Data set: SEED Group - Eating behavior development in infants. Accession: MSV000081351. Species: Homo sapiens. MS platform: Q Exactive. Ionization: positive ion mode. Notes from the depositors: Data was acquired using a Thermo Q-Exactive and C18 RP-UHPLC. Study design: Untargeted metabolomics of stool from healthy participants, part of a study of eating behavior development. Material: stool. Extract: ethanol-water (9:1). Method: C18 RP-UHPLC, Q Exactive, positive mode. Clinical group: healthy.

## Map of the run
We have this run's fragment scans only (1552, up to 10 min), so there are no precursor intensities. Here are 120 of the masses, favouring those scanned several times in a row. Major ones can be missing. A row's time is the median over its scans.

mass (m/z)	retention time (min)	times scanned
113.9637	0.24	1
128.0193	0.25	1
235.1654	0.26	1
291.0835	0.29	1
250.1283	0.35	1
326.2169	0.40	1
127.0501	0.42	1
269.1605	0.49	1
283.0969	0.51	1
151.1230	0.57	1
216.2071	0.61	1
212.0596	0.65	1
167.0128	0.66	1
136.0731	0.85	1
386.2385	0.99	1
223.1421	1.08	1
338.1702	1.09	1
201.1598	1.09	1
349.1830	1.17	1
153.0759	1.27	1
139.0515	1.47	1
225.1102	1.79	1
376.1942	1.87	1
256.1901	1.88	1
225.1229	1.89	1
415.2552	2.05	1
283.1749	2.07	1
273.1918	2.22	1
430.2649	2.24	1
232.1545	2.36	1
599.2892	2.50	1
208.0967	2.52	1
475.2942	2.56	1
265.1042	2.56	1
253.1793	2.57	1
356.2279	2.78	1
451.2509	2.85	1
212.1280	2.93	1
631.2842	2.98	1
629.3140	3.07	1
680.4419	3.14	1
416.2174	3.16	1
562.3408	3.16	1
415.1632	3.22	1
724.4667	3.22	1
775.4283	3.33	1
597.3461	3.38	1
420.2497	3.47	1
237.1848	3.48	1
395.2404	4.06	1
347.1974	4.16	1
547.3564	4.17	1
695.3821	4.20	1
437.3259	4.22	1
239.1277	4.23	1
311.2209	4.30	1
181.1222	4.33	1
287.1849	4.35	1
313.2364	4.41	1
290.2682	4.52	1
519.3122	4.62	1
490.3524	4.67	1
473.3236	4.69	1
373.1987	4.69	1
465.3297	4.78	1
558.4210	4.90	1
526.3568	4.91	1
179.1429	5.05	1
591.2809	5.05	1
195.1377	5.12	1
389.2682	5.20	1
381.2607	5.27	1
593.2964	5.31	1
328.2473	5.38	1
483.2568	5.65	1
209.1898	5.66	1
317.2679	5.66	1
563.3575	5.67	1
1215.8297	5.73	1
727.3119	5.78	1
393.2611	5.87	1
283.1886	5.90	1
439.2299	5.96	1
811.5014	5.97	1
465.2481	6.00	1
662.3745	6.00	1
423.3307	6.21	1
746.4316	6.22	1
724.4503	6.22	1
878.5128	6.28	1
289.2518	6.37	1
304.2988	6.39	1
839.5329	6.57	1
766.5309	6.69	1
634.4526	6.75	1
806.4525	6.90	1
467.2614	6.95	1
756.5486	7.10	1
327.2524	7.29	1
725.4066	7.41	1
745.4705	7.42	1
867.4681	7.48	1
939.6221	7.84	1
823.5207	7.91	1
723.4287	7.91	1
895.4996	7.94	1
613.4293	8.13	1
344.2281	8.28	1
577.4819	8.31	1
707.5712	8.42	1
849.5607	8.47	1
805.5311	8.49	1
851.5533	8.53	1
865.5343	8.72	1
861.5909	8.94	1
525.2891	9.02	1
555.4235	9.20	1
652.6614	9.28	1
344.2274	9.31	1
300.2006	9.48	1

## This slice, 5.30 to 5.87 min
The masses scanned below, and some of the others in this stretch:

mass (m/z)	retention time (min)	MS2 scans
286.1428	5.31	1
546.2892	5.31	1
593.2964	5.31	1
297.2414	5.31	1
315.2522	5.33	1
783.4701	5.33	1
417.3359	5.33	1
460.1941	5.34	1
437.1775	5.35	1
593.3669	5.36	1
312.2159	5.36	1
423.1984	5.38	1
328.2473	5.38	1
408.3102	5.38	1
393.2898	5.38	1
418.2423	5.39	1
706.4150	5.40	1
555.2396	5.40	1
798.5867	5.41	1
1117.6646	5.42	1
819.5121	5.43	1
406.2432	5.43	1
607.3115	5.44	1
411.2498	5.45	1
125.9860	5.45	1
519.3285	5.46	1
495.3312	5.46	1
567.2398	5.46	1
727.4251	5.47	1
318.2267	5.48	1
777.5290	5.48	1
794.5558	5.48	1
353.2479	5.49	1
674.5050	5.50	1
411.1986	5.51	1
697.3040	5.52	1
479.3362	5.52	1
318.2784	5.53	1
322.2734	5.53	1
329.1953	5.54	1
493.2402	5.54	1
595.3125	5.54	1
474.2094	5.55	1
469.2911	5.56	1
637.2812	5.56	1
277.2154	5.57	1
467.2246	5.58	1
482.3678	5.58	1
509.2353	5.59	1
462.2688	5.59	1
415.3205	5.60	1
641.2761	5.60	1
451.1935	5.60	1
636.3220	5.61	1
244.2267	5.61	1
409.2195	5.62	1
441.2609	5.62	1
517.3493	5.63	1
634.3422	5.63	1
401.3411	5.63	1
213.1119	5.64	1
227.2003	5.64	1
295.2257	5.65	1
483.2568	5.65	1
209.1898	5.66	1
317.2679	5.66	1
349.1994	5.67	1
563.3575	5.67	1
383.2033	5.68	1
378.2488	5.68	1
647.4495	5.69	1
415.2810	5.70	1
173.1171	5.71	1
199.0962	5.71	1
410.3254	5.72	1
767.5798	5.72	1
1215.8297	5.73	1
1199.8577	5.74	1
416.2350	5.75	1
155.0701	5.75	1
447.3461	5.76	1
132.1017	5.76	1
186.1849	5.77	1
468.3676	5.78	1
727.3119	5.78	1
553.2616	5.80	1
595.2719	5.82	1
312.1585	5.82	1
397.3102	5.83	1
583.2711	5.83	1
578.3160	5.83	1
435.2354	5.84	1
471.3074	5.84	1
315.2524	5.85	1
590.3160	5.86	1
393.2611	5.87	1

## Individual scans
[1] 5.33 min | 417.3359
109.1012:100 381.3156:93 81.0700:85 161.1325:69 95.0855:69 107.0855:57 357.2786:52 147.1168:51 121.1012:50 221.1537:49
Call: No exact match. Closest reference: zymosterone, CC(C)=CCCC(C)C1CCC2C3=C(CCC21C)C1(C)CCC(=O)CC1CC3 ([M+H]+ 383.3308), shifted by +34.0055 (+H2O2). So [M+H]+ of C27H44O3. The link is tentative.
Annotated peaks: 381.3156 C27H41O+ (loss of 2 H2O); 221.1537 C14H21O2+; 161.1325 C12H17+; 147.1168 C11H15+; 109.1012 C8H13+; 107.0855 C8H11+; 95.0855 C7H11+; 81.0700 C6H9+

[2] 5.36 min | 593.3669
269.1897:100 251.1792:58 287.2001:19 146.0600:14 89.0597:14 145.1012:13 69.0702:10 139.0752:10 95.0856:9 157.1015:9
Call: C33H53O9+; most likely C33H52O9 as [M+H]+. No structure assigned.
Annotated peaks: 287.2001 C19H27O2+; 269.1897 C19H25O+; 251.1792 C19H23+; 157.1015 C12H13+; 145.1012 C11H13+; 139.0752 C8H11O2+; 95.0856 C7H11+; 69.0702 C5H9+

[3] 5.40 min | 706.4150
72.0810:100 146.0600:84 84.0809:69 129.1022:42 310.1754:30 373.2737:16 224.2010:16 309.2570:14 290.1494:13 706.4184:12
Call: By mass alone: 84.0809 C5H10N+, 72.0810 C4H10N+. Commonly read as 84.0809 (lysine or pipecolate immonium), though other structures fit. No confident formula. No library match.

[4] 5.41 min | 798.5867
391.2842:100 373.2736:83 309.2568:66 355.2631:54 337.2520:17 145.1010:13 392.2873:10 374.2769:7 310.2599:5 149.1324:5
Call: [2M+NH4]+ of C24H38O4; probably 12-Ketolithocholic acid, CC(CCC(=O)O)C1CCC2C3CCC4CC(O)CCC4(C)C3CC(=O)C12C or a near isomer. Another ion of the same compound would help confirm this.
Annotated peaks: 391.2842 C24H39O4+; 373.2736 C24H37O3+; 355.2631 C24H35O2+; 337.2520 C24H33O+; 309.2568 C23H33+; 149.1324 C11H17+; 145.1010 C11H13+

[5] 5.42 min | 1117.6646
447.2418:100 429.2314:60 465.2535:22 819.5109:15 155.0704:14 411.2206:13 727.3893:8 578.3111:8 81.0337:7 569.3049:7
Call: By mass alone: 155.0704 C8H11O3+, 81.0337 C5H5O+. No confident formula. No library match.

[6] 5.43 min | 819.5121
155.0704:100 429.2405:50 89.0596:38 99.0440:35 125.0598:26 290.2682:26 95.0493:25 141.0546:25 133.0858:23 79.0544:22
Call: Comes out with scan 4, and the two masses fit one molecule, C24H38O4, as [2M+NH4]+ there and [2M+K]+ here. Without that clue: Best ion formula, uncertain: C42H75O15+.
Annotated peaks: 429.2405 C29H33O3+; 155.0704 C8H11O3+; 141.0546 C7H9O3+; 125.0598 C7H9O2+; 99.0440 C5H7O2+; 95.0493 C6H7O+; 89.0596 C4H9O2+; 79.0544 C6H7+
Chance of each structure for C42H74O15 [M+H]+: 35% Roselipin 2B, CCC(C)CC(C)CC(C)C(OC1OC(COC(C)=O)C(O)C(O)C1O)C(C)C=C(C)C(O)C(C)C=C(C)C(O)C(C)C=C(C)C(=O)OCC(O)C(O)C(O)CO; 65% none of these

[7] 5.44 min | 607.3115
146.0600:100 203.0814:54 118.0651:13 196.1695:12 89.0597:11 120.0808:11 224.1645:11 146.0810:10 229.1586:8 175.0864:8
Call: By mass alone: 146.0810 C6H12NO3+, 120.0808 C8H10N+, 118.0651 C8H8N+, 89.0597 C4H9O2+. No confident formula. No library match.

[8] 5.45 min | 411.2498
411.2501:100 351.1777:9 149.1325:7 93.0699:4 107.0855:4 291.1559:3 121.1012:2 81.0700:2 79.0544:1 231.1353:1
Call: Best ion formula, uncertain: C24H36NaO4+.
Annotated peaks: 411.2501 C24H36NaO4+ (precursor); 291.1559 C15H24NaO4+; 231.1353 C13H20NaO2+; 149.1325 C11H17+; 107.0855 C8H11+; 93.0699 C7H9+; 81.0700 C6H9+; 79.0544 C6H7+

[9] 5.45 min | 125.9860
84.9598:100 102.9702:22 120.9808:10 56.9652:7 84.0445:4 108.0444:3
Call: Reads as calcium adduct ion (CaC3H4NO2+).

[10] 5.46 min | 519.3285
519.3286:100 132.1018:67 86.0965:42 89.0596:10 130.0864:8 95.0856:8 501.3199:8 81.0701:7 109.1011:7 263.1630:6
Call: Losses from the precursor: H2O to 501.3199. By mass alone: 109.1011 C8H13+, 95.0856 C7H11+, 89.0596 C4H9O2+, 86.0965 C5H12N+, 81.0701 C6H9+. Commonly read as 86.0965 (leucine or isoleucine immonium), though other structures fit. Formula candidates: C25H47N2O9+, score 0.36. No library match.

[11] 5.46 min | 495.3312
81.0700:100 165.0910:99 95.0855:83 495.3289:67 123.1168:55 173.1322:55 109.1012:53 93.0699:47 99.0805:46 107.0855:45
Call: The ion is C28H47O7+.
Annotated peaks: 495.3289 C28H47O7+ (precursor); 173.1322 C13H17+; 165.0910 C10H13O2+; 123.1168 C9H15+; 109.1012 C8H13+; 107.0855 C8H11+; 99.0805 C6H11O+; 95.0855 C7H11+; 93.0699 C7H9+; 81.0700 C6H9+
Chance of each structure for C28H46O7 [M+H]+: 10% Pladienolide A, CCC(O)C(C)C1OC1CC(C)C=CC=C(C)C1OC(=O)CC(O)CCC(C)(O)C(O)C=CC1C; 7% CCC(O)C(C)C1OC1CC(C)C=CC=CC1OC(=O)C(C)C(O)CCC(C)(O)C(O)C=CC1C; 4% CCC(O)C(C)C1OC1CC(C)(O)C=CC=C(C)C1OC(=O)CC(O)CCC(C)(O)CC=CC1C; 3% CCC(O)C(C)C1OC1CC(C)C=CC=C(C)C1OC(=O)CC(O)CCC(C)(O)CCC(=O)C1C; 76% none of these

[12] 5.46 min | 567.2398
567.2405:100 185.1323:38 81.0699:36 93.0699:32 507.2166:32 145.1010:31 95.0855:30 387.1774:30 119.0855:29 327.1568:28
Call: Best ion formula, uncertain: C26H40NaO12+.
Annotated peaks: 567.2405 C26H40NaO12+ (precursor); 387.1774 C20H28NaO6+; 327.1568 C18H24NaO4+; 185.1323 C14H17+; 145.1010 C11H13+; 119.0855 C9H11+; 95.0855 C7H11+; 93.0699 C7H9+; 81.0699 C6H9+

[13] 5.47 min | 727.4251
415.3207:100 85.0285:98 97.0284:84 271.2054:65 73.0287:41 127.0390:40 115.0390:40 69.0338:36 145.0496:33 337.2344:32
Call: C38H63O13+; most likely C38H62O13 as [M+H]+. No structure assigned. Class: Steroids and steroid derivatives.
Annotated peaks: 415.3207 C27H43O3+; 271.2054 C19H27O+; 145.0496 C6H9O4+; 127.0390 C6H7O3+; 115.0390 C5H7O3+; 97.0284 C5H5O2+; 85.0285 C4H5O2+; 73.0287 C3H5O2+; 69.0338 C4H5O+
Chance of each structure for C38H62O13 [M+H]+: 14% CC1CCC2(OC1)OC1CC3C4CCC5CC(OC6OC(COC7OCC(O)C(O)C7O)C(O)C(O)C6O)CCC5(C)C4CCC3(C)C1(O)C2C; 5% CC1CCC2(OC1)OC1CC3C4CCC5CC(OC6OC(COC7OCC(O)C(O)C7O)C(O)C(O)C6O)C(O)CC5(C)C4CCC3(C)C1C2C; 4% CC1CCC2(OC1)OC1CC3C(CCC4C3CCC3CC(OC5OC(CO)C(O)C(O)C5OC5OC(CO)C(O)C(O)C5O)CCC34C)C1C2C; 77% none of these

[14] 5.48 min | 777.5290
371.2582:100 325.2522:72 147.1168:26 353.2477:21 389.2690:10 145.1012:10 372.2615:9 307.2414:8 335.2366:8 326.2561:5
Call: Best ion formula, uncertain: C48H73O8+.
Annotated peaks: 389.2690 C24H37O4+; 371.2582 C24H35O3+; 353.2477 C24H33O2+; 335.2366 C24H31O+; 325.2522 C23H33O+; 307.2414 C23H31+; 147.1168 C11H15+; 145.1012 C11H13+

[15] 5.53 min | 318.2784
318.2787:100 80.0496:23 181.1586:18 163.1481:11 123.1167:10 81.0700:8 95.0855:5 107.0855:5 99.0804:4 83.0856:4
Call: The ion is C21H36NO+.
Annotated peaks: 318.2787 C21H36NO+ (precursor); 181.1586 C12H21O+; 163.1481 C12H19+; 123.1167 C9H15+; 107.0855 C8H11+; 99.0804 C6H11O+; 95.0855 C7H11+; 83.0856 C6H11+; 81.0700 C6H9+; 80.0496 C5H6N+

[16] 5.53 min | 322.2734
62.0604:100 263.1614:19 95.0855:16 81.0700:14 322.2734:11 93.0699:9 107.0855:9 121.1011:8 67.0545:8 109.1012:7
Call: A weak lead: NAE 18:3, C20H35NO2, [M+H]+.
Annotated peaks: 322.2734 C20H36NO2+ (precursor); 109.1012 C8H13+; 107.0855 C8H11+; 95.0855 C7H11+; 93.0699 C7H9+; 81.0700 C6H9+; 67.0545 C5H7+; 62.0604 C2H8NO+

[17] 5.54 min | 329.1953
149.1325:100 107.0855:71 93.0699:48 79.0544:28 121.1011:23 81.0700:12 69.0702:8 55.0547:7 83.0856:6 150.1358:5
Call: C17H29O6+; most likely C17H28O6 as [M+H]+. No structure assigned. Class: Carboxylic acids and derivatives.
Annotated peaks: 149.1325 C11H17+; 107.0855 C8H11+; 93.0699 C7H9+; 83.0856 C6H11+; 81.0700 C6H9+; 79.0544 C6H7+; 69.0702 C5H9+; 55.0547 C4H7+

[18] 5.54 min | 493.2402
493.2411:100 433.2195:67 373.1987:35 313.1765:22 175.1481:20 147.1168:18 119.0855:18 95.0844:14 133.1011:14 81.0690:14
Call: C24H38NaO9+; most likely C24H38O9 as [M+Na]+. No structure assigned.
Annotated peaks: 493.2411 C24H38NaO9+ (precursor); 433.2195 C22H34NaO7+ (loss of C2H4O2); 313.1765 C18H26NaO3+; 175.1481 C13H19+; 147.1168 C11H15+; 119.0855 C9H11+; 81.0690 C6H9+

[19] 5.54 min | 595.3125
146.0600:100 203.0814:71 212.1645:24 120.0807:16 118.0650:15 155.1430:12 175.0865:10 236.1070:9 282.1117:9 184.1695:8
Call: By mass alone: 120.0807 C8H10N+, 118.0650 C8H8N+. Commonly read as 120.0807 (phenylalanine immonium), though other structures fit. No confident formula. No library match.

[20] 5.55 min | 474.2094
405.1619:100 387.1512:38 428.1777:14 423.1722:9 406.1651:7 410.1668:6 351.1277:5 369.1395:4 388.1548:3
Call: Best ion formula, uncertain: C20H37KNO9+. Another ion of the same compound would help confirm this. Some main peaks are unassigned, so the spectrum may be mixed.

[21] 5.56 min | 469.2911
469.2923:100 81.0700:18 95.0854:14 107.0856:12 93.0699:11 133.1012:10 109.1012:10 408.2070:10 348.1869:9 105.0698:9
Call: Best ion formula, uncertain: C27H42NaO5+. Another ion of the same compound would help confirm this.
Annotated peaks: 469.2923 C27H42NaO5+ (precursor); 109.1012 C8H13+; 107.0856 C8H11+; 105.0698 C8H9+; 95.0854 C7H11+; 93.0699 C7H9+; 81.0700 C6H9+

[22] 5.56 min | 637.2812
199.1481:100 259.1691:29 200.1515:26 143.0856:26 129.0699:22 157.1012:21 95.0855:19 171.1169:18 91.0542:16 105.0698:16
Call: Best ion formula, uncertain: C30H46NaO13+.
Annotated peaks: 259.1691 C17H23O2+; 199.1481 C15H19+; 171.1169 C13H15+; 157.1012 C12H13+; 143.0856 C11H11+; 129.0699 C10H9+; 105.0698 C8H9+; 95.0855 C7H11+; 91.0542 C7H7+

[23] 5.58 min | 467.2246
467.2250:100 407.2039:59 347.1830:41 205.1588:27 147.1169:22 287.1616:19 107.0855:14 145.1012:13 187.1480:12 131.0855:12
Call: C22H36NaO9+; most likely C22H36O9 as [M+Na]+. No structure assigned.
Annotated peaks: 467.2250 C22H36NaO9+ (precursor); 407.2039 C20H32NaO7+ (loss of C2H4O2); 347.1830 C18H28NaO5+; 287.1616 C16H24NaO3+; 205.1588 C14H21O+; 187.1480 C14H19+; 147.1169 C11H15+; 145.1012 C11H13+; 131.0855 C10H11+; 107.0855 C8H11+

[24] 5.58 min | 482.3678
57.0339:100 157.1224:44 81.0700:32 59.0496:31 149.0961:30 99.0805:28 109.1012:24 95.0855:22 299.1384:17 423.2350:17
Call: C24H52NO8+; most likely C24H48O8 as [M+NH4]+. No structure assigned.
Annotated peaks: 157.1224 C9H17O2+; 149.0961 C10H13O+; 109.1012 C8H13+; 99.0805 C6H11O+; 95.0855 C7H11+; 81.0700 C6H9+; 59.0496 C3H7O+; 57.0339 C3H5O+
Chance of each structure for C24H48O8 [M+NH4]+: 10% C=CCOCC(C)OCC(C)OCC(C)OCC(C)OCC(C)OCC(C)OCC(C)O (in silico); 8% 1,5,9,13,17,21,25,29-octaoxacyclodotriacontane, C1COCCCOCCCOCCCOCCCOCCCOCCCOCCCOC1; 82% none of these

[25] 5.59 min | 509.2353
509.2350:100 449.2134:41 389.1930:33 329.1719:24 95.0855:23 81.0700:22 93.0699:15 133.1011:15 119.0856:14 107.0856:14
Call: C24H38NaO10+; most likely C24H38O10 as [M+Na]+. No structure assigned.
Annotated peaks: 509.2350 C24H38NaO10+ (precursor); 449.2134 C22H34NaO8+ (loss of C2H4O2); 389.1930 C20H30NaO6+; 329.1719 C18H26NaO4+; 119.0856 C9H11+; 107.0856 C8H11+; 95.0855 C7H11+; 93.0699 C7H9+; 81.0700 C6H9+

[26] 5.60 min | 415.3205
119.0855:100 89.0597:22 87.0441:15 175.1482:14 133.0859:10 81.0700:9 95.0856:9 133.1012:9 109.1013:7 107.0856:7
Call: C27H43O3+; most likely C27H42O3 as [M+H]+. No structure assigned.
Annotated peaks: 175.1482 C13H19+; 119.0855 C9H11+; 109.1013 C8H13+; 107.0856 C8H11+; 95.0856 C7H11+; 87.0441 C4H7O2+; 81.0700 C6H9+
Chance of each structure for C27H42O3 [M+H]+: 18% diosgenin, CC1CCC2(OC1)OC1CC3C4CC=C5CC(O)CCC5(C)C4CCC3(C)C1C2C; 5% Pseudodiosgenin, CC1=C(CCC(C)CO)OC2CC3C4CC=C5CC(O)CCC5(C)C4CCC3(C)C12; 77% none of these

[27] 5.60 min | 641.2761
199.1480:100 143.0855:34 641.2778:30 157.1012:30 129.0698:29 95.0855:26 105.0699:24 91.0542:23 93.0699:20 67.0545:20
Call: By mass alone: 157.1012 C12H13+, 143.0855 C11H11+, 129.0698 C10H9+, 105.0699 C8H9+, 95.0855 C7H11+, 93.0699 C7H9+, 91.0542 C7H7+, 67.0545 C5H7+. Commonly read as 91.0542 (benzyl or tropylium), though other structures fit. Formula candidates: C26H45N2O16+, score 0.26; C31H45O14+, score 0.09. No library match.

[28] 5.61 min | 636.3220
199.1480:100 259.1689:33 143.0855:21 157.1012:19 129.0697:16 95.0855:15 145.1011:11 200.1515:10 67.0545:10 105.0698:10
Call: By mass alone: 157.1012 C12H13+, 145.1011 C11H13+, 143.0855 C11H11+, 129.0697 C10H9+, 105.0698 C8H9+, 95.0855 C7H11+, 67.0545 C5H7+. No confident formula. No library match.

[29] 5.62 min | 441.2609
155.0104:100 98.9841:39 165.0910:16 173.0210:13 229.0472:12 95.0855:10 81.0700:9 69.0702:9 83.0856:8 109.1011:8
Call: A weak lead: LPG O-14:1, C20H41O8P, [M+H]+.
Annotated peaks: 229.0472 C6H14O7P+; 173.0210 C3H10O6P+; 165.0910 C10H13O2+; 155.0104 C3H8O5P+; 109.1011 C8H13+; 98.9841 H4O4P+; 95.0855 C7H11+; 83.0856 C6H11+; 81.0700 C6H9+; 69.0702 C5H9+

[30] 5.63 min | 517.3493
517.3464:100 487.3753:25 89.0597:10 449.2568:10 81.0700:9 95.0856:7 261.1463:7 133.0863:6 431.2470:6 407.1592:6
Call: C29H50NaO6+; most likely C29H50O6 as [M+Na]+. No structure assigned. Class: Steroids and steroid derivatives. Another ion of the same compound would help confirm this.
Annotated peaks: 517.3464 C29H50NaO6+ (precursor); 261.1463 C14H22NaO3+; 95.0856 C7H11+; 81.0700 C6H9+

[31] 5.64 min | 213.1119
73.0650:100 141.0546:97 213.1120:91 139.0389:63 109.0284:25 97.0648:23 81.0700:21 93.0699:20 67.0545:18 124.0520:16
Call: C11H17O4+; most likely C11H16O4 as [M+H]+. No structure assigned.
Annotated peaks: 213.1120 C11H17O4+ (precursor); 141.0546 C7H9O3+ (loss of C4H8O); 139.0389 C7H7O3+ (loss of C4H10O); 124.0520 C7H8O2+•; 109.0284 C6H5O2+; 97.0648 C6H9O+; 93.0699 C7H9+; 81.0700 C6H9+; 73.0650 C4H9O+; 67.0545 C5H7+

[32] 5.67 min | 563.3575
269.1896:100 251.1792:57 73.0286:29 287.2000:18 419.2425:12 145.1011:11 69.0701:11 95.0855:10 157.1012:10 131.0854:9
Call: C32H51O8+; most likely C32H50O8 as [M+H]+. No structure assigned. Class: Steroids and steroid derivatives.
Annotated peaks: 419.2425 C24H35O6+; 287.2000 C19H27O2+; 269.1896 C19H25O+; 251.1792 C19H23+; 157.1012 C12H13+; 145.1011 C11H13+; 131.0854 C10H11+; 95.0855 C7H11+; 73.0286 C3H5O2+; 69.0701 C5H9+
Chance of each structure for C32H50O8 [M+H]+: 7% CC1CCC2(OC1)OC1CC3C4CC=C5CC(O)CC(OC6OCC(O)C(O)C6O)C5(C)C4CCC3(C)C1C2C (in silico); 3% CC1CCC2(OC1)OC1CC3C4CC=C5CC(OC6OCC(O)C(O)C6O)CC(O)C5(C)C4CCC3(C)C1C2C (in silico); 90% none of these

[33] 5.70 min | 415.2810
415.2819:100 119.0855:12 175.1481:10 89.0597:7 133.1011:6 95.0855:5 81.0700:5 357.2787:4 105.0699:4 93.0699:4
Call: The ion is C24H40NaO4+.
Annotated peaks: 415.2819 C24H40NaO4+ (precursor); 357.2787 C24H37O2+; 175.1481 C13H19+; 119.0855 C9H11+; 105.0699 C8H9+; 95.0855 C7H11+; 93.0699 C7H9+; 81.0700 C6H9+

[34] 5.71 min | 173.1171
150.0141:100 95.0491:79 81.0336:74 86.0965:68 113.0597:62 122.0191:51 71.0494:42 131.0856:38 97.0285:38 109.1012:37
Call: Losses from the precursor: CH2O2 + H2O to 109.1012. By mass alone: 109.1012 C8H13+, 71.0494 C4H7O+. No confident formula. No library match.

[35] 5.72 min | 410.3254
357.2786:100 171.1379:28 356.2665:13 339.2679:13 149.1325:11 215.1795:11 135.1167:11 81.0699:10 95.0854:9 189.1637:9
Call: [M+NH4]+ of C24H40O4; probably ChenoDeoxyCholic acid, CC(CCC(=O)O)C1CCC2C3C(O)CC4CC(O)CCC4(C)C3CCC12C or a near isomer. Class: Steroids and steroid derivatives.
Annotated peaks: 357.2786 C24H37O2+ (loss of 2 H2O + NH3); 339.2679 C24H35O+; 215.1795 C16H23+; 189.1637 C14H21+; 171.1379 C10H19O2+; 149.1325 C11H17+; 135.1167 C10H15+; 95.0854 C7H11+; 81.0699 C6H9+

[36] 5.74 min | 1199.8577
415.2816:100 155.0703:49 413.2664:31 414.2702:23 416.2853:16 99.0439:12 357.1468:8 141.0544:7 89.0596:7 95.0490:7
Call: By mass alone: 89.0596 C4H9O2+. No confident formula. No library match.

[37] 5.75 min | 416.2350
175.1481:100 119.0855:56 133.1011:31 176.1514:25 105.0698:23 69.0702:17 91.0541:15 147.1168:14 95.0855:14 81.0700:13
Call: [M+H]+ of C23H33N3O2S; best candidate, uncertain: Cc1cc(C(C)(C)C)cc(C)c1CN1CCN(c2ccc(S(N)(=O)=O)cc2)CC1.
Annotated peaks: 175.1481 C13H19+; 147.1168 C11H15+; 119.0855 C9H11+; 105.0698 C8H9+; 95.0855 C7H11+; 91.0541 C7H7+; 81.0700 C6H9+; 69.0702 C5H9+
Chance of each structure for C23H33N3O2S [M+H]+: 51% Cc1cc(C(C)(C)C)cc(C)c1CN1CCN(c2ccc(S(N)(=O)=O)cc2)CC1; 49% none of these

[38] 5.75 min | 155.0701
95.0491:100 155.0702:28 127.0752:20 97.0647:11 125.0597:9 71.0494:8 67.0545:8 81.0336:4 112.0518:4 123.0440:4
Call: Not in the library, but it fragments like 3,4-Dimethoxy-5-hydroxybenzaldehyde (COc1cc(C=O)cc(O)c1OC) offset by -27.9949 = -CO. Likely C8H10O3, observed as [M+H]+. Treat the relationship as a lead only.
Annotated peaks: 155.0702 C8H11O3+ (precursor); 127.0752 C7H11O2+ (loss of CO); 123.0440 C7H7O2+ (loss of CH4O); 95.0491 C6H7O+ (loss of C2H4O2); 67.0545 C5H7+ (loss of C3H4O3)

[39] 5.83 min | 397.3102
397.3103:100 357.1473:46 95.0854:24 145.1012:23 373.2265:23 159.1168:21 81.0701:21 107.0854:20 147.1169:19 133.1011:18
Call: The ion is C27H41O2+. Class: Steroids and steroid derivatives.
Annotated peaks: 397.3103 C27H41O2+ (precursor); 159.1168 C12H15+; 147.1169 C11H15+; 145.1012 C11H13+; 107.0854 C8H11+; 95.0854 C7H11+; 81.0701 C6H9+

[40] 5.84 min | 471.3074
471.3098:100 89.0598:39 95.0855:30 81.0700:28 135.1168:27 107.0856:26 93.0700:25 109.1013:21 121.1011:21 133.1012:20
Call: Best formula C29H42O5 as [M+H]+; not identified further.
Annotated peaks: 471.3098 C29H43O5+ (precursor); 135.1168 C10H15+; 109.1013 C8H13+; 107.0856 C8H11+; 95.0855 C7H11+; 93.0700 C7H9+; 81.0700 C6H9+

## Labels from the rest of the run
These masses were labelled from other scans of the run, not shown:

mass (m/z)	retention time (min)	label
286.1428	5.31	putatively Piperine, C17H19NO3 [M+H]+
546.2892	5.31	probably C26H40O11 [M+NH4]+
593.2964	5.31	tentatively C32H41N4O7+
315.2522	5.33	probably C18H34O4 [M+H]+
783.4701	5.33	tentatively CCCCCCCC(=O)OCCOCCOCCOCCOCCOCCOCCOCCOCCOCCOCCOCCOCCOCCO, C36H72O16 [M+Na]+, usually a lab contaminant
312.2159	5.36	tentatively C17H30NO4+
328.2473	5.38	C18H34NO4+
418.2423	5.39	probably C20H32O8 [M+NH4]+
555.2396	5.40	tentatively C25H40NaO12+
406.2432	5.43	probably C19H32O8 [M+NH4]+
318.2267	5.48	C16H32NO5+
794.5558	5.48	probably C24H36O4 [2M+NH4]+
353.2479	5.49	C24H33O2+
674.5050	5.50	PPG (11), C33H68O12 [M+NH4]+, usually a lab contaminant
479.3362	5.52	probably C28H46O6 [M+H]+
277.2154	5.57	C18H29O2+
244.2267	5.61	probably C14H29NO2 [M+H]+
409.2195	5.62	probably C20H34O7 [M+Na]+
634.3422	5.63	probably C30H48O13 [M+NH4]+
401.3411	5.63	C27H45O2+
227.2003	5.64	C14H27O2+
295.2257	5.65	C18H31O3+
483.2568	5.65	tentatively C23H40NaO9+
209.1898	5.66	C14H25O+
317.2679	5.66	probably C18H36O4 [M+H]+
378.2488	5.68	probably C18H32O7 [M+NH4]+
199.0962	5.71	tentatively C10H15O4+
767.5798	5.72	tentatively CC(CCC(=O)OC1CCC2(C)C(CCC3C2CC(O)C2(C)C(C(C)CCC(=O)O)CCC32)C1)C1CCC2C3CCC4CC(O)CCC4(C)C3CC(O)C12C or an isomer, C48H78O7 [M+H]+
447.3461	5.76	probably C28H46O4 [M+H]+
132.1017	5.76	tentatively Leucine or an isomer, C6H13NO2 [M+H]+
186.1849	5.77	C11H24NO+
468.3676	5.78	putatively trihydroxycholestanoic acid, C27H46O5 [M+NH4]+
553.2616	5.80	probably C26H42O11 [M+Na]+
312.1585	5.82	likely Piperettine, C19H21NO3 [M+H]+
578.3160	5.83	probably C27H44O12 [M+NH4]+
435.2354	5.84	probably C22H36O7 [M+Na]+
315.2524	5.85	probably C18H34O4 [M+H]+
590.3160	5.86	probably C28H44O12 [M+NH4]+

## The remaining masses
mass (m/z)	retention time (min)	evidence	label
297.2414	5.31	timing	probably [M+H-H2O]+ of the molecule that gives 315.2522 (C18H34O4)
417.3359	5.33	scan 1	probably C27H44O3 [M+H]+
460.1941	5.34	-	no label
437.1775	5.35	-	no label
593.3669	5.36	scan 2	probably C33H52O9 [M+H]+
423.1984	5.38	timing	probably [M+Na]+ of the molecule that gives 418.2423 (C20H32O8)
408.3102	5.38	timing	probably [M+NH4]+ of the molecule that gives 798.5867 (likely 12-Ketolithocholic acid or an isomer)
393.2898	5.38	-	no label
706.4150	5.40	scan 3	no label
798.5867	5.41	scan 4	likely 12-Ketolithocholic acid or an isomer, C24H38O4 [2M+NH4]+
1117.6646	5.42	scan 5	no label
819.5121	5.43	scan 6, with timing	tentatively C42H75O15+, though it may just be [2M+K]+ of the molecule that gives 798.5867 (likely 12-Ketolithocholic acid or an isomer)
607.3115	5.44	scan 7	no label
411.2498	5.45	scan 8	tentatively C24H36NaO4+
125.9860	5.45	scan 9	probably a calcium adduct ion
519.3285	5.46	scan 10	no label
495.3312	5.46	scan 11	C28H47O7+
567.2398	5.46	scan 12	tentatively C26H40NaO12+
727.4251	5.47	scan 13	probably C38H62O13 [M+H]+
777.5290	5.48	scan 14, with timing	probably [2M+H]+ of the molecule that gives 794.5558 (C24H36O4)
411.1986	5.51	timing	probably [M+Na]+ of the molecule that gives 406.2432 (C19H32O8)
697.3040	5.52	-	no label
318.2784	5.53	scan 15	C21H36NO+
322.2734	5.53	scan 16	tentatively NAE 18:3, C20H35NO2 [M+H]+
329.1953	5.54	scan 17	probably C17H28O6 [M+H]+
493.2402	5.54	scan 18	probably C24H38O9 [M+Na]+
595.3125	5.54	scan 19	no label
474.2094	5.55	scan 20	tentatively C20H37KNO9+ (the spectrum may be mixed)
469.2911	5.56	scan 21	tentatively C27H42NaO5+
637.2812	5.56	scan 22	tentatively C30H46NaO13+
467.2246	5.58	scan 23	probably C22H36O9 [M+Na]+
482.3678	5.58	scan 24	probably C24H48O8 [M+NH4]+
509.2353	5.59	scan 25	probably C24H38O10 [M+Na]+
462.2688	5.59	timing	probably [M+NH4]+ of the molecule that gives 467.2246 (C22H36O9)
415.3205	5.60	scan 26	probably C27H42O3 [M+H]+
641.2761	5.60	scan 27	no label
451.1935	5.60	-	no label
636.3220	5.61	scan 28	no label
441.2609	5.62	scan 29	tentatively LPG O-14:1, C20H41O8P [M+H]+
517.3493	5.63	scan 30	probably C29H50O6 [M+Na]+
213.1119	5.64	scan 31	probably C11H16O4 [M+H]+
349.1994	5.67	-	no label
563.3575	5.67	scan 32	probably C32H50O8 [M+H]+
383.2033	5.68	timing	probably [M+Na]+ of the molecule that gives 378.2488 (C18H32O7)
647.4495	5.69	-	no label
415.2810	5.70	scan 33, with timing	probably [M+Na]+ of the molecule that gives 410.3254 (likely ChenoDeoxyCholic acid or an isomer)
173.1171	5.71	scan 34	no label
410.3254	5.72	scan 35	likely ChenoDeoxyCholic acid or an isomer, C24H40O4 [M+NH4]+
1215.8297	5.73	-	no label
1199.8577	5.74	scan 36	no label
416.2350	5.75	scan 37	tentatively Cc1cc(C(C)(C)C)cc(C)c1CN1CCN(c2ccc(S(N)(=O)=O)cc2)CC1, C23H33N3O2S [M+H]+
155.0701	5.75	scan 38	probably C8H10O3 [M+H]+
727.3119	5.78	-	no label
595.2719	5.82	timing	probably [M+Na]+ of the molecule that gives 590.3160 (C28H44O12)
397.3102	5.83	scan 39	C27H41O2+
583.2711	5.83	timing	probably [M+Na]+ of the molecule that gives 578.3160 (C27H44O12)
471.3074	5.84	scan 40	probably C29H42O5 [M+H]+
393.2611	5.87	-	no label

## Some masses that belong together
- At 5.33 min, 2 masses probably come from one molecule, C18H34O4: 315.2522 [M+H]+ and 297.2414 [M+H-H2O]+.
- At 5.39 min, 2 masses probably come from one molecule, C20H32O8: 418.2423 [M+NH4]+ and 423.1984 [M+Na]+.
- At 5.41 min, 2 masses probably come from one molecule, likely 12-Ketolithocholic acid or an isomer (C24H38O4): 798.5867 [2M+NH4]+ and 408.3102 [M+NH4]+.
- At 5.43 min, 2 masses probably come from one molecule, C19H32O8: 406.2432 [M+NH4]+ and 411.1986 [M+Na]+.
- At 5.48 min, 2 masses probably come from one molecule, C24H36O4: 794.5558 [2M+NH4]+ and 777.5290 [2M+H]+.
- At 5.58 min, 2 masses probably come from one molecule, C22H36O9: 467.2246 [M+Na]+ and 462.2688 [M+NH4]+.
- At 5.68 min, 2 masses probably come from one molecule, C18H32O7: 378.2488 [M+NH4]+ and 383.2033 [M+Na]+.
- At 5.72 min, 2 masses probably come from one molecule, likely ChenoDeoxyCholic acid or an isomer (C24H40O4): 410.3254 [M+NH4]+ and 415.2810 [M+Na]+.
- At 5.83 min, 2 masses probably come from one molecule, C27H44O12: 578.3160 [M+NH4]+ and 583.2711 [M+Na]+.
- At 5.86 min, 2 masses probably come from one molecule, C28H44O12: 590.3160 [M+NH4]+ and 595.2719 [M+Na]+.